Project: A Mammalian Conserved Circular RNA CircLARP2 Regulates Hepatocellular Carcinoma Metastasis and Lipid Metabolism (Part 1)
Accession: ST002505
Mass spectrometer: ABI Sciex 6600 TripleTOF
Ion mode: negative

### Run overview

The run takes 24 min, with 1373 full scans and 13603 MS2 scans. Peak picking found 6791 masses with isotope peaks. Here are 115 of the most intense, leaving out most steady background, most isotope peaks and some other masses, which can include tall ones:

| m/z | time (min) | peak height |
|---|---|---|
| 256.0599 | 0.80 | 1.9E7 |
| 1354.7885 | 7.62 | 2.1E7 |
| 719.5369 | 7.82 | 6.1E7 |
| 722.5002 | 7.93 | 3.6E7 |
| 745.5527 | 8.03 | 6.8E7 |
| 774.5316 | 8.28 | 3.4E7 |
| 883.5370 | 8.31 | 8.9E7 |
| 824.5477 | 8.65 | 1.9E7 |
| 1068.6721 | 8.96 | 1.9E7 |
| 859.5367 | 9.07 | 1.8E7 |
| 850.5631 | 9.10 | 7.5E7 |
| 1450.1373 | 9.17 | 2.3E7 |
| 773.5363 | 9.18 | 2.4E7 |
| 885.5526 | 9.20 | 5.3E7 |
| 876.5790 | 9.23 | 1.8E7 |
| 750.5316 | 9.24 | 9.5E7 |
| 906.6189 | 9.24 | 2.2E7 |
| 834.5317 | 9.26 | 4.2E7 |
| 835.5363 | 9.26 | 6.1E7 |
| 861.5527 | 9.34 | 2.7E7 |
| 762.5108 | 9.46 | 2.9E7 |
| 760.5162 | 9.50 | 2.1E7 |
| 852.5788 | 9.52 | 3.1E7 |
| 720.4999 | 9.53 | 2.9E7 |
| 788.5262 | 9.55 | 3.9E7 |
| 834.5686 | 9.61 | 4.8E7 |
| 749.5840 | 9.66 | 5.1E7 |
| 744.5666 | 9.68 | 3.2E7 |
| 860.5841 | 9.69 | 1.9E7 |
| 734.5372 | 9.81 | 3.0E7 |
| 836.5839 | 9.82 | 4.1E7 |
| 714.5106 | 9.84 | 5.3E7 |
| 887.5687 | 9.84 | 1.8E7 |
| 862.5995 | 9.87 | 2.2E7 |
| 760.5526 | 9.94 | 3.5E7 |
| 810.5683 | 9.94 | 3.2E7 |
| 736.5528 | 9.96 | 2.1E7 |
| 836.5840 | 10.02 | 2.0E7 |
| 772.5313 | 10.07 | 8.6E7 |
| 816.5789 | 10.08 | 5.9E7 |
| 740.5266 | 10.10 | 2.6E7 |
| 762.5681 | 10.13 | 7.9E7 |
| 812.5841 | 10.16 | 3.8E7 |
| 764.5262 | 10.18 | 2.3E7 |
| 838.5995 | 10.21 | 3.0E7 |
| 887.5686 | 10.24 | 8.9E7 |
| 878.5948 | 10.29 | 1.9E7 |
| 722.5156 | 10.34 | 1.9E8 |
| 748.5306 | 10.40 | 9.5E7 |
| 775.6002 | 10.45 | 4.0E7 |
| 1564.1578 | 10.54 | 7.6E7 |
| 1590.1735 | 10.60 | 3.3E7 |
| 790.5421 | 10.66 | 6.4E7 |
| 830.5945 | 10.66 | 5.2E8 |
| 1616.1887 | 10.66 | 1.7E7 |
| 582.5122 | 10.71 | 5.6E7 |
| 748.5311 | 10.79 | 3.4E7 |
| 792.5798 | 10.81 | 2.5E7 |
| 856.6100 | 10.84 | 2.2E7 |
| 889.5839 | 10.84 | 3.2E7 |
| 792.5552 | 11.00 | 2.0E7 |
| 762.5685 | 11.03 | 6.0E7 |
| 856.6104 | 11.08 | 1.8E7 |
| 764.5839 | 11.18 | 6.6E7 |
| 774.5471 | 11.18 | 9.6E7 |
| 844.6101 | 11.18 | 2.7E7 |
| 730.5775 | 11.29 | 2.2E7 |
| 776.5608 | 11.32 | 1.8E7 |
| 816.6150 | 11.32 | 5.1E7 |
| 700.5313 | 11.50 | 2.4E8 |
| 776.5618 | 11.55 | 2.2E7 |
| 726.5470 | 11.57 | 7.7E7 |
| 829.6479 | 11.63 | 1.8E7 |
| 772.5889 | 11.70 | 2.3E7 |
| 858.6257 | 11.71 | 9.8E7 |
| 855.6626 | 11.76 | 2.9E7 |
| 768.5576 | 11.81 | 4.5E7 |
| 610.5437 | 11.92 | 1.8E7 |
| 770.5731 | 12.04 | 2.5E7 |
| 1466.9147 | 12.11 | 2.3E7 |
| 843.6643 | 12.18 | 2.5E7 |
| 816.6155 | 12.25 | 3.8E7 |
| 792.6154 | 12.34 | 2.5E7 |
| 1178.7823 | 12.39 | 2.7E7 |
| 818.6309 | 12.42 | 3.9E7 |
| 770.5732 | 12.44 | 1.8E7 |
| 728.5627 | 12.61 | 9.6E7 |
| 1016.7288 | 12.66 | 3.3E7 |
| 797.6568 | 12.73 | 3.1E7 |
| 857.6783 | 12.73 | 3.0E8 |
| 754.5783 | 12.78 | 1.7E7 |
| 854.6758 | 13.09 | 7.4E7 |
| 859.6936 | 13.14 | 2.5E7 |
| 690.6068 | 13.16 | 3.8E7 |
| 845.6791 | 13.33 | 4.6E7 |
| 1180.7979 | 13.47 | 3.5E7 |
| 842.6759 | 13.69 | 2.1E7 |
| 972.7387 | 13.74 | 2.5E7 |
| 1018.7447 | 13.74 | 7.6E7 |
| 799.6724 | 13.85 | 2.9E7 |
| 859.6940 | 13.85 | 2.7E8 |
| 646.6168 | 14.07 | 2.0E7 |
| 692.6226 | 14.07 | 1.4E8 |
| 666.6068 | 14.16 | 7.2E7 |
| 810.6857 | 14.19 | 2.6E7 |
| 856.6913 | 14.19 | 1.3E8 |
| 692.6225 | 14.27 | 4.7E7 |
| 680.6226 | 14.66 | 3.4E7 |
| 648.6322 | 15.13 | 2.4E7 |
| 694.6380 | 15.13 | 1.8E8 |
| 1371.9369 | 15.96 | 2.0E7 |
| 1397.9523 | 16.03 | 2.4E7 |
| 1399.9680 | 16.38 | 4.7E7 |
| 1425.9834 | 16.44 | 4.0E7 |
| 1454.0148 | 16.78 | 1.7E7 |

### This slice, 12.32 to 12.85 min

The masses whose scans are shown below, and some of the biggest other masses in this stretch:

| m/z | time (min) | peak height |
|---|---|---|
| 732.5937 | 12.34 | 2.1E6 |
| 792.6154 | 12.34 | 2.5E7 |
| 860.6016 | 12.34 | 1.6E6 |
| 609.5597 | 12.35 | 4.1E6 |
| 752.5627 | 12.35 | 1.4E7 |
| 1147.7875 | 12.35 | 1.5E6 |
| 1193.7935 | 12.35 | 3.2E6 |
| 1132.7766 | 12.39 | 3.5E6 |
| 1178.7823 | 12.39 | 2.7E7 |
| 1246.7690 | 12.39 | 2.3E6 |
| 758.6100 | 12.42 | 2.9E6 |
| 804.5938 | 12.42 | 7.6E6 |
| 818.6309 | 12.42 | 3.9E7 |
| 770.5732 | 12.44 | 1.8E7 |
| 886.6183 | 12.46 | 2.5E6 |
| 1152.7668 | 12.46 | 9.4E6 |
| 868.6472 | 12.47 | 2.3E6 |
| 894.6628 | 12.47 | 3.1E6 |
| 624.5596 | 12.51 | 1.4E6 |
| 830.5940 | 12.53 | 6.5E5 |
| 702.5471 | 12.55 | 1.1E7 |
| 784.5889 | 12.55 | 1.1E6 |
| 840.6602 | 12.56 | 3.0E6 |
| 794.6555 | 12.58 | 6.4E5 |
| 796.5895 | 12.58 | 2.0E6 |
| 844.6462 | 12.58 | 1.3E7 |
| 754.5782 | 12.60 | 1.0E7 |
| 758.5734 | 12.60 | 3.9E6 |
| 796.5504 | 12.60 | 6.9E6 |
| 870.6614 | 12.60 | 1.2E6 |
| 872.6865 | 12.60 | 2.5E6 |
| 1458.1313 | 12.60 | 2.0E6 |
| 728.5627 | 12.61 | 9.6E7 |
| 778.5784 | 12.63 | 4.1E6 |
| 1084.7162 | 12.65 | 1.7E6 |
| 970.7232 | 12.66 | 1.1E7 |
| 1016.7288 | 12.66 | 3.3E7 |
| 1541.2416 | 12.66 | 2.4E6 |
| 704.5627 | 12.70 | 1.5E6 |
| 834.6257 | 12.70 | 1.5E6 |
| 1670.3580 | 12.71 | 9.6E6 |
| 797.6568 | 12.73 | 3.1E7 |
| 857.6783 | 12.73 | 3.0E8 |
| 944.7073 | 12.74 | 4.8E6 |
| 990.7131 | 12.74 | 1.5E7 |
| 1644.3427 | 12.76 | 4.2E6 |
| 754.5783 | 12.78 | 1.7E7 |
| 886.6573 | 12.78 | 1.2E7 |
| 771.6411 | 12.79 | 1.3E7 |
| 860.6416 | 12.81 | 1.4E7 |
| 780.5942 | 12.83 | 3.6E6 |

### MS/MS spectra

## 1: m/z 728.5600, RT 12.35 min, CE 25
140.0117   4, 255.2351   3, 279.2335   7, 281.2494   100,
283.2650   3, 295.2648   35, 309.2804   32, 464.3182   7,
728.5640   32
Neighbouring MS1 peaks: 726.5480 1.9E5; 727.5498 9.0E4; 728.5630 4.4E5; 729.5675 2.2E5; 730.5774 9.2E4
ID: Lipid PE O-36:2 (C41H80NO7P, [M-H]-); chains and positions are not fixed.
Peak assignments:
728.5640 = precursor
309.2804 = C20H37O2-
295.2648 = C19H35O2-
281.2494 = C18H33O2-
279.2335 = C18H31O2-

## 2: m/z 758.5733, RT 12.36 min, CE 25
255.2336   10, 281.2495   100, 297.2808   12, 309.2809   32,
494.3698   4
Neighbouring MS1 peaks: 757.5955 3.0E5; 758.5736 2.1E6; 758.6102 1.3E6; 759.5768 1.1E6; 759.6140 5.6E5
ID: phosphatidylethanolamine; PE 18:1_19:0; C42H82NO8P; [M-H]-.
Peak assignments:
309.2809 = C20H37O2-
297.2808 = C19H37O2-
281.2495 = C18H33O2-
255.2336 = C16H31O2-

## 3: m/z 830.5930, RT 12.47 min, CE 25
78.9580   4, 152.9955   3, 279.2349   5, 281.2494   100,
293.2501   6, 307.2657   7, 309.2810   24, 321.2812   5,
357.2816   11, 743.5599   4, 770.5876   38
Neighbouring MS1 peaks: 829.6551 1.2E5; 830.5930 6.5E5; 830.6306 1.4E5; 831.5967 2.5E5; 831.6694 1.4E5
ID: Composition C45H85NO10P-; not identified further. Class: Glycerophospholipids.
Peak assignments:
770.5876 = C44H83O8P-•
743.5599 = C42H80O8P- (loss of C3H5NO2)
357.2816 = C24H37O2-
321.2812 = C21H37O2-
309.2810 = C20H37O2-
307.2657 = C20H35O2-
293.2501 = C19H33O2-
281.2494 = C18H33O2-

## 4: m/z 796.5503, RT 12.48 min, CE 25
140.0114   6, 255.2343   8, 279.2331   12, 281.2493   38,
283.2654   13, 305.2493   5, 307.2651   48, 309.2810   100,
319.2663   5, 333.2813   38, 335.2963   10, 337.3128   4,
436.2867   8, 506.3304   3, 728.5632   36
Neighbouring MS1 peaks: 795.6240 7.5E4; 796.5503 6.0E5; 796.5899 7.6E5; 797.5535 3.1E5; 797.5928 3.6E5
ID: Comes out with scan 1, and the two masses fit one molecule, C41H80NO7P, as [M-H]- there and [M-H+HCOONa]- here. So this ion is probably C42H80NNaO9P-.
Peak assignments:
728.5632 = C41H79NO7P- (loss of CHNaO2)
436.2867 = C28H38NO3-
337.3128 = C22H41O2-
335.2963 = C22H39O2-
333.2813 = C22H37O2-
309.2810 = C20H37O2-
307.2651 = C20H35O2-
305.2493 = C20H33O2-
283.2654 = C18H35O2-
281.2493 = C18H33O2-
279.2331 = C18H31O2-
255.2343 = C16H31O2-

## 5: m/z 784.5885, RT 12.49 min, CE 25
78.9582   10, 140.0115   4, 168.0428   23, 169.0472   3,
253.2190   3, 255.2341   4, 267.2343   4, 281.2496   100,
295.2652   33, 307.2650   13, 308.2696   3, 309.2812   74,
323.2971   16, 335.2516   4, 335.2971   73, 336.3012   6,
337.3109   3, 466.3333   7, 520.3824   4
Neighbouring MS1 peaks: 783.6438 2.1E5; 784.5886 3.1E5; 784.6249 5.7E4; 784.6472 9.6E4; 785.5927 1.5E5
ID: Fragments are those of a phosphatidylethanolamine. Mass fits PE 39:2, C44H84NO8P, as [M-H]-.
Peak assignments:
335.2971 = C22H39O2-
323.2971 = C21H39O2-
309.2812 = C20H37O2-
307.2650 = C20H35O2-
295.2652 = C19H35O2-
281.2496 = C18H33O2-
255.2341 = C16H31O2-
168.0428 = C4H11NO4P-
140.0115 = C2H7NO4P-

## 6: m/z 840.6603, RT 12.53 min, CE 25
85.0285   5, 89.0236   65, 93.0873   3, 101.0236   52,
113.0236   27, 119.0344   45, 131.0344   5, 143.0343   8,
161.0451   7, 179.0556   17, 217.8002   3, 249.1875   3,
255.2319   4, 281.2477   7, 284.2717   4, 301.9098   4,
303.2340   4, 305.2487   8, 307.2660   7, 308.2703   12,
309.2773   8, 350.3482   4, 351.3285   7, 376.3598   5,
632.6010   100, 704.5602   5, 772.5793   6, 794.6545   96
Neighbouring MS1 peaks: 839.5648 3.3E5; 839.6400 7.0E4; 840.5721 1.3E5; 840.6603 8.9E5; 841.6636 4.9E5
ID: Composition C48H90NO10-; not identified further.
Peak assignments:
794.6545 = C47H88NO8- (loss of CH2O2)
632.6010 = C41H78NO3-
376.3598 = C25H46NO-
351.3285 = C23H43O2-
307.2660 = C20H35O2-
305.2487 = C20H33O2-
303.2340 = C20H31O2-
161.0451 = C6H9O5-
131.0344 = C5H7O4-
119.0344 = C4H7O4-

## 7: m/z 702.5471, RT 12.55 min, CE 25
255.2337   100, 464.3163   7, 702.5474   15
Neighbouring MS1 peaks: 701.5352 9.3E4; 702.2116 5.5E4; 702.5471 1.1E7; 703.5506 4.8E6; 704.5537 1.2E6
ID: Composition C39H77NO7P-; not identified further. Class: Glycerophospholipids.
Peak assignments:
702.5474 = precursor
464.3163 = C23H47NO6P-
255.2337 = C16H31O2-

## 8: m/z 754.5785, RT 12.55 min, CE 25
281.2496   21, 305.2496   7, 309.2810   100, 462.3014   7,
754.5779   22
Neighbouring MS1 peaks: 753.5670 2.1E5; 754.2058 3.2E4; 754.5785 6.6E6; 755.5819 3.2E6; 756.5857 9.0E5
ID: Composition C43H81NO7P-; not identified further. Class: Glycerophospholipids.
Peak assignments:
754.5779 = precursor
462.3014 = C23H45NO6P-
309.2810 = C20H37O2-
305.2496 = C20H33O2-
281.2496 = C18H33O2-

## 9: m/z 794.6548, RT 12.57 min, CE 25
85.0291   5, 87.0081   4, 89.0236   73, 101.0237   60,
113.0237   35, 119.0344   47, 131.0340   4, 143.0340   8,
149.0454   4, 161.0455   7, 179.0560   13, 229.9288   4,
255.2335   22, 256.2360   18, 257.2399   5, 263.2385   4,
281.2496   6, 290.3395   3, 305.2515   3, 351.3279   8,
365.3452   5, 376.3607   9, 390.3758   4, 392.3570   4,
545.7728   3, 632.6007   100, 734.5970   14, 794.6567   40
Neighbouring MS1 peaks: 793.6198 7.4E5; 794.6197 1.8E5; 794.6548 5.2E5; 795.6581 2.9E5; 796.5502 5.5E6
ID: Elutes with scan 6, which has this ion among its fragments, so it may be a piece formed before the scan. From this scan alone: Lipid HexCer 41:2;O2 (C47H89NO8, [M-H]-); chains and positions are not fixed.
Peak assignments:
794.6567 = precursor
734.5970 = C44H80NO7- (loss of C3H8O)
632.6007 = C41H78NO3- (loss of C6H10O5)
390.3758 = C26H48NO-
351.3279 = C23H43O2-
281.2496 = C18H33O2-
263.2385 = C18H31O-
255.2335 = C16H31O2-
179.0560 = C6H11O6-
161.0455 = C6H9O5-
119.0344 = C4H7O4-
87.0081 = C3H3O3-
85.0291 = C4H5O2-

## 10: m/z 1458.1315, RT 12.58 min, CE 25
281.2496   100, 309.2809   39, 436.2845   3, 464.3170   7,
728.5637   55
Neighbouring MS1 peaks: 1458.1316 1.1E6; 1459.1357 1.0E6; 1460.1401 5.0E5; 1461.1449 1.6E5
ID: This mass peaks at the same time as that of scan 1, and together they fit one molecule, C41H80NO7P, as [M-H]- there and [2M-H]- here. That would make the ion C82H159N2O14P2-.
Peak assignments:
309.2809 = C20H37O2-
281.2496 = C18H33O2-

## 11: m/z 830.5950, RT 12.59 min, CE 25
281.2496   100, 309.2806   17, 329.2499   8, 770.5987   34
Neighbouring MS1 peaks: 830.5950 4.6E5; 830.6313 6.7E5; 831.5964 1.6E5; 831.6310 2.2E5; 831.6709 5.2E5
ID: Composition C45H85NO10P-; not identified further. Class: Glycerophospholipids.
Peak assignments:
329.2499 = C22H33O2-
309.2806 = C20H37O2-
281.2496 = C18H33O2-

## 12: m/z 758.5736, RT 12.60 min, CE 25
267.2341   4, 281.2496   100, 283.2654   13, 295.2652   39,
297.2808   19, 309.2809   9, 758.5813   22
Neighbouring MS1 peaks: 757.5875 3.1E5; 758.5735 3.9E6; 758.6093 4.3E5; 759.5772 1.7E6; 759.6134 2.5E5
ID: Level 3: PE 37:1 | C42H82NO8P | [M-H]-.
Peak assignments:
758.5813 = precursor
309.2809 = C20H37O2-
297.2808 = C19H37O2-
295.2652 = C19H35O2-
283.2654 = C18H35O2-
281.2496 = C18H33O2-
267.2341 = C17H31O2-

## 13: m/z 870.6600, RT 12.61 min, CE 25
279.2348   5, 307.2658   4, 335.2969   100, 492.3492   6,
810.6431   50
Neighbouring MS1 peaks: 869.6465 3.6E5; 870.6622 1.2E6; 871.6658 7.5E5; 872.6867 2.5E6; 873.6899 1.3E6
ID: C49H93NO9P-; most likely C48H92NO7P as [M+HCOO]-. No structure assigned. Class: Glycerophospholipids.
Peak assignments:
335.2969 = C22H39O2-

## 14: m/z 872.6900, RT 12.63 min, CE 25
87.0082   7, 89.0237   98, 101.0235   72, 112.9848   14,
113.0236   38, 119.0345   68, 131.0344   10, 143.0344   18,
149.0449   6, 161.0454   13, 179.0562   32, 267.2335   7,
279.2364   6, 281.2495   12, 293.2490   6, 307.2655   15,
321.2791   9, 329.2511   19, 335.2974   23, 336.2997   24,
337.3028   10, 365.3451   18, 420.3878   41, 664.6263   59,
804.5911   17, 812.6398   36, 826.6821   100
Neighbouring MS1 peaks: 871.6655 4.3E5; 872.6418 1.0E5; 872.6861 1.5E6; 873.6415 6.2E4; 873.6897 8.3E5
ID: Composition C49H94NO11-; not identified further.
Peak assignments:
826.6821 = C48H92NO9- (loss of CH2O2)
812.6398 = C47H88O10-•
664.6263 = C42H82NO4-
335.2974 = C22H39O2-
307.2655 = C20H35O2-
293.2490 = C19H33O2-
281.2495 = C18H33O2-
267.2335 = C17H31O2-
179.0562 = C6H11O6-
161.0454 = C6H9O5-
143.0344 = C6H7O4-
131.0344 = C5H7O4-
119.0345 = C4H7O4-
87.0082 = C3H3O3-

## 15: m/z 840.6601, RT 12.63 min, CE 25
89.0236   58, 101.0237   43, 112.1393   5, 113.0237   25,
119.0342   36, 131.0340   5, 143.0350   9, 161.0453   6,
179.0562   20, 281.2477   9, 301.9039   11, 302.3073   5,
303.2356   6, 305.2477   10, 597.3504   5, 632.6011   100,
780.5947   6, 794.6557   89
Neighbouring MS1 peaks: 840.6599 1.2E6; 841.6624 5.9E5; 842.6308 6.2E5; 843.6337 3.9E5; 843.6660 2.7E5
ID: Comes out with scan 9, and together they fit one molecule, C47H89NO8, as [M-H]- there and [M+HCOO]- here. That would make the ion C48H90NO10-.
Peak assignments:
794.6557 = C47H88NO8- (loss of CH2O2)
632.6011 = C41H78NO3-
302.3073 = C18H40NO2-
179.0562 = C6H11O6-
161.0453 = C6H9O5-
143.0350 = C6H7O4-

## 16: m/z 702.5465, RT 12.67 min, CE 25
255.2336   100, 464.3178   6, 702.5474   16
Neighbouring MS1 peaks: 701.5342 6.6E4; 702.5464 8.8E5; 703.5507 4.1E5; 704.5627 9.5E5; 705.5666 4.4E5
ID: C39H77NO7P-; most likely C39H78NO7P as [M-H]-. No structure assigned.
Peak assignments:
702.5474 = precursor
255.2336 = C16H31O2-

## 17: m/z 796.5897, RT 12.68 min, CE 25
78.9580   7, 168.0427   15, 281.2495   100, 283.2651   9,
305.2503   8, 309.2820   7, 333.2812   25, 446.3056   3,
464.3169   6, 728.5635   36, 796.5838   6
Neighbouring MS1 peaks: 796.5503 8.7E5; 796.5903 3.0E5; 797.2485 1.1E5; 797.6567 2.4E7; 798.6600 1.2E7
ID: C45H83NO8P-; most likely C45H84NO8P as [M-H]-. No structure assigned. Class: Glycerophospholipids.
Peak assignments:
796.5838 = precursor
728.5635 = C41H79NO7P- (loss of C4H4O)
464.3169 = C23H47NO6P-
333.2812 = C22H37O2-
305.2503 = C20H33O2-
283.2651 = C18H35O2-
281.2495 = C18H33O2-
168.0427 = C4H11NO4P-

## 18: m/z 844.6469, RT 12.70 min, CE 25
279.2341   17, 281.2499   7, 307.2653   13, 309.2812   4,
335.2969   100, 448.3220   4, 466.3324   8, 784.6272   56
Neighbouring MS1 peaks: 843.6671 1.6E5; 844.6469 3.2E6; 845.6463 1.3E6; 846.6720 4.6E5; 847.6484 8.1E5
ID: Tentatively the lipid PC O-38:2 (C46H90NO7P, [M+HCOO]-).
Peak assignments:
466.3324 = C23H49NO6P-
335.2969 = C22H39O2-
307.2653 = C20H35O2-
281.2499 = C18H33O2-
279.2341 = C18H31O2-

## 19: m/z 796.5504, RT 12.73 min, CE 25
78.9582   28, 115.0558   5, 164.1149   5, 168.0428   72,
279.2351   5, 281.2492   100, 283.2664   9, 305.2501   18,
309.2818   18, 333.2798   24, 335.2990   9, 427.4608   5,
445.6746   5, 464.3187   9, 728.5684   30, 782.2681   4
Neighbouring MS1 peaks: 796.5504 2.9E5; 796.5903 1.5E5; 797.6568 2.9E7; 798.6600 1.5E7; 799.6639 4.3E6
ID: This mass peaks at the same time as that of scan 1, and together they fit one molecule, C41H80NO7P, as [M-H]- there and [M-H+HCOONa]- here. Probably PE O-36:2, C41H80NO7P, as [M-H+HCOONa]-. This ion alone may not settle the call.
Peak assignments:
305.2501 = C20H33O2-
281.2492 = C18H33O2-
115.0558 = C9H7-

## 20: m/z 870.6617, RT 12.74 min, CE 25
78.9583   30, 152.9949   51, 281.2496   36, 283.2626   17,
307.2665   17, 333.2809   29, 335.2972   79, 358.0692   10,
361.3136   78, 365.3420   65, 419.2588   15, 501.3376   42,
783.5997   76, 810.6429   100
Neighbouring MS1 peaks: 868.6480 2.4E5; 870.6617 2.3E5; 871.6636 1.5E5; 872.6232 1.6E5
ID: Tentatively the lipid PC O-40:3 (C48H92NO7P, [M+HCOO]-). This scan alone may not settle the call.
Peak assignments:
810.6429 = C47H89NO7P- (loss of C2H4O2)
501.3376 = C27H50O6P-
419.2588 = C21H40O6P-
335.2972 = C22H39O2-
333.2809 = C22H37O2-
281.2496 = C18H33O2-
78.9583 = O3P-

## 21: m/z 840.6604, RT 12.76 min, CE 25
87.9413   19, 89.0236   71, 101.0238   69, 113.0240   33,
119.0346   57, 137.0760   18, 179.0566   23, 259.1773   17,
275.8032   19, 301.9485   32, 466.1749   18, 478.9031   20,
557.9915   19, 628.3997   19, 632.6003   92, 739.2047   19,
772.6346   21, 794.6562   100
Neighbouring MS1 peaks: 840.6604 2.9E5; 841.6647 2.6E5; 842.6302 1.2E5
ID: Appears at about the same time as scan 9, and the two masses fit one molecule, C47H89NO8, as [M-H]- there and [M+HCOO]- here. So this ion is probably C48H90NO10-.

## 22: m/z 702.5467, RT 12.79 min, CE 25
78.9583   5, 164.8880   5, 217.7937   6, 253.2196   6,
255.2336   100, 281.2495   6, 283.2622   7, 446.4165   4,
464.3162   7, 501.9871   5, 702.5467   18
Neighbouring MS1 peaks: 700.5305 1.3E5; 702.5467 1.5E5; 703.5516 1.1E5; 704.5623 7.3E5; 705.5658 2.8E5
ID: C39H77NO7P-; most likely C39H78NO7P as [M-H]-. No structure assigned. Class: Glycerophospholipids.
Peak assignments:
702.5467 = precursor
464.3162 = C23H47NO6P-
281.2495 = C18H33O2-
255.2336 = C16H31O2-

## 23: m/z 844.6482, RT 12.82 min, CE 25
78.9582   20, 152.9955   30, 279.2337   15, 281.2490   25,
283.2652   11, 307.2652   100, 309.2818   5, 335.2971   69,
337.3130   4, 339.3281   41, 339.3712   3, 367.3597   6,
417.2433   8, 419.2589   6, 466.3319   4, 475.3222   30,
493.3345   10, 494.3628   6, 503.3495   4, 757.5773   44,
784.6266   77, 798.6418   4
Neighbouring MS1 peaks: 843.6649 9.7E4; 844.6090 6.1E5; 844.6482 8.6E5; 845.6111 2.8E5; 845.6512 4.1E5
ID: Tentatively the lipid PC O-38:2 (C46H90NO7P, [M+HCOO]-).
Peak assignments:
784.6266 = C45H87NO7P- (loss of C2H4O2)
757.5773 = C43H82O8P- (loss of C4H9NO)
494.3628 = C25H53NO6P-
475.3222 = C25H48O6P-
419.2589 = C21H40O6P-
417.2433 = C21H38O6P-
367.3597 = C24H47O2-
339.3281 = C22H43O2-
335.2971 = C22H39O2-
309.2818 = C20H37O2-
307.2652 = C20H35O2-
283.2652 = C18H35O2-
281.2490 = C18H33O2-
279.2337 = C18H31O2-
152.9955 = C3H6O5P-

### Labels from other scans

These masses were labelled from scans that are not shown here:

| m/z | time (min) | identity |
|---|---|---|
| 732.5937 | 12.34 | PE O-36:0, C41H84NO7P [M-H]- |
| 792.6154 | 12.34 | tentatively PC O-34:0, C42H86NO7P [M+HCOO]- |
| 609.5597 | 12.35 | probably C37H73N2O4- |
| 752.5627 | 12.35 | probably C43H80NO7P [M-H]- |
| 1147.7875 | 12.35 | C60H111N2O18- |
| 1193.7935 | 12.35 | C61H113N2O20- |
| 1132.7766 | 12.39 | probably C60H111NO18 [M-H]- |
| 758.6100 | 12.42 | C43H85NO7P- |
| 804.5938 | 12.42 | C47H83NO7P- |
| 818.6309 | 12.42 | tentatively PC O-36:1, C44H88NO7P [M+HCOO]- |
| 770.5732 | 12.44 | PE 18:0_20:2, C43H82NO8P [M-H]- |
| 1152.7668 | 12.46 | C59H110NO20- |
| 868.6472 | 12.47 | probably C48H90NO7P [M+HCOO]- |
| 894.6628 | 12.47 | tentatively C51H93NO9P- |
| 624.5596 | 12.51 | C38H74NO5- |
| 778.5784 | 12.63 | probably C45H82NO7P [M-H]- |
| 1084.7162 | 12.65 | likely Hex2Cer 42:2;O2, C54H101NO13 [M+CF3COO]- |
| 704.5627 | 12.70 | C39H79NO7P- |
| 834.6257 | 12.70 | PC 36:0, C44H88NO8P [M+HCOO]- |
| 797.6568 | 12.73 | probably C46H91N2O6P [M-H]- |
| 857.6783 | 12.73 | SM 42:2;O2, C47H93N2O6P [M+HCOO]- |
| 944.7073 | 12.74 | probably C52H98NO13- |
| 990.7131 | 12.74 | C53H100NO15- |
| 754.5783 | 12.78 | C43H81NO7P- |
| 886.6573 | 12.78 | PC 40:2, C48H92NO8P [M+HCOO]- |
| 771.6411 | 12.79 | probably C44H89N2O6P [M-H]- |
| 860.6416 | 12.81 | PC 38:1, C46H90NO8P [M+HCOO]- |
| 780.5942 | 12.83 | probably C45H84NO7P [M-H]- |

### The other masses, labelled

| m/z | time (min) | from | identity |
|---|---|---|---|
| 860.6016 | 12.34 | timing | probably [M+HCOO+HCOONa]- of the molecule that gives 792.6154 (tentatively PC O-34:0) |
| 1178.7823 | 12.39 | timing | probably [M+HCOO]- of the molecule that gives 1132.7766 (C60H111NO18) |
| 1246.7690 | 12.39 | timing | probably [M+CF3COO]- of the molecule that gives 1132.7766 (C60H111NO18) |
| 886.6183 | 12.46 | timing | probably [M+HCOO+HCOONa]- of the molecule that gives 818.6309 (tentatively PC O-36:1) |
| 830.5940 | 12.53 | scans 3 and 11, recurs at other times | C45H85NO10P- (perhaps background, or a peak's tail) |
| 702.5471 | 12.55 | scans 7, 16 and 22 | probably C39H78NO7P [M-H]- |
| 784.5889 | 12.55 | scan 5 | PE 39:2, C44H84NO8P [M-H]- |
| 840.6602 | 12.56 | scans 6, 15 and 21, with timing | probably [M+HCOO]- of the molecule that gives 794.6555 (HexCer 41:2;O2) |
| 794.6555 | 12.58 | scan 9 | HexCer 41:2;O2, C47H89NO8 [M-H]- |
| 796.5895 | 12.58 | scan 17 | probably C45H84NO8P [M-H]- |
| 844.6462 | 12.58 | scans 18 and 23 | tentatively PC O-38:2, C46H90NO7P [M+HCOO]- |
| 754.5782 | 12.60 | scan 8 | C43H81NO7P- |
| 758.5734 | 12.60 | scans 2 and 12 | PE 18:1_19:0, C42H82NO8P [M-H]- |
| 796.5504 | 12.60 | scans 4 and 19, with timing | probably [M-H+HCOONa]- of the molecule that gives 728.5627 (PE O-36:2) |
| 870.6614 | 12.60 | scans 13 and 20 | tentatively PC O-40:3, C48H92NO7P [M+HCOO]- |
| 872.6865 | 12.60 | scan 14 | C49H94NO11- |
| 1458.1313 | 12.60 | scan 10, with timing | probably [2M-H]- of the molecule that gives 728.5627 (PE O-36:2) |
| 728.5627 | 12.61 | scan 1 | PE O-36:2, C41H80NO7P [M-H]- |
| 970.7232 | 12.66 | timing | probably [M-H]- of the molecule that gives 1084.7162 (likely Hex2Cer 42:2;O2) |
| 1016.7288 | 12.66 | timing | probably [M+HCOO]- of the molecule that gives 1084.7162 (likely Hex2Cer 42:2;O2) |
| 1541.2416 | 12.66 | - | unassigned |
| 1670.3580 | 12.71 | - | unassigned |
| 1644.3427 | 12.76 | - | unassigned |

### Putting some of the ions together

- At 12.34 min, 2 masses probably come from one molecule, tentatively PC O-34:0 (C42H86NO7P): 792.6154 [M+HCOO]- and 860.6016 [M+HCOO+HCOONa]-.
- At 12.39 min, 3 masses probably come from one molecule, C60H111NO18: 1132.7766 [M-H]-, 1178.7823 [M+HCOO]- and 1246.7690 [M+CF3COO]-.
- At 12.42 min, 2 masses probably come from one molecule, tentatively PC O-36:1 (C44H88NO7P): 818.6309 [M+HCOO]- and 886.6183 [M+HCOO+HCOONa]-.
- At 12.58 min, 2 masses probably come from one molecule, HexCer 41:2;O2 (C47H89NO8): 794.6555 [M-H]- and 840.6602 [M+HCOO]-.
- At 12.61 min, 3 masses probably come from one molecule, PE O-36:2 (C41H80NO7P): 728.5627 [M-H]-, 796.5504 [M-H+HCOONa]- and 1458.1313 [2M-H]-.
- At 12.65 min, 3 masses probably come from one molecule, likely Hex2Cer 42:2;O2 (C54H101NO13): 1084.7162 [M+CF3COO]-, 970.7232 [M-H]- and 1016.7288 [M+HCOO]-.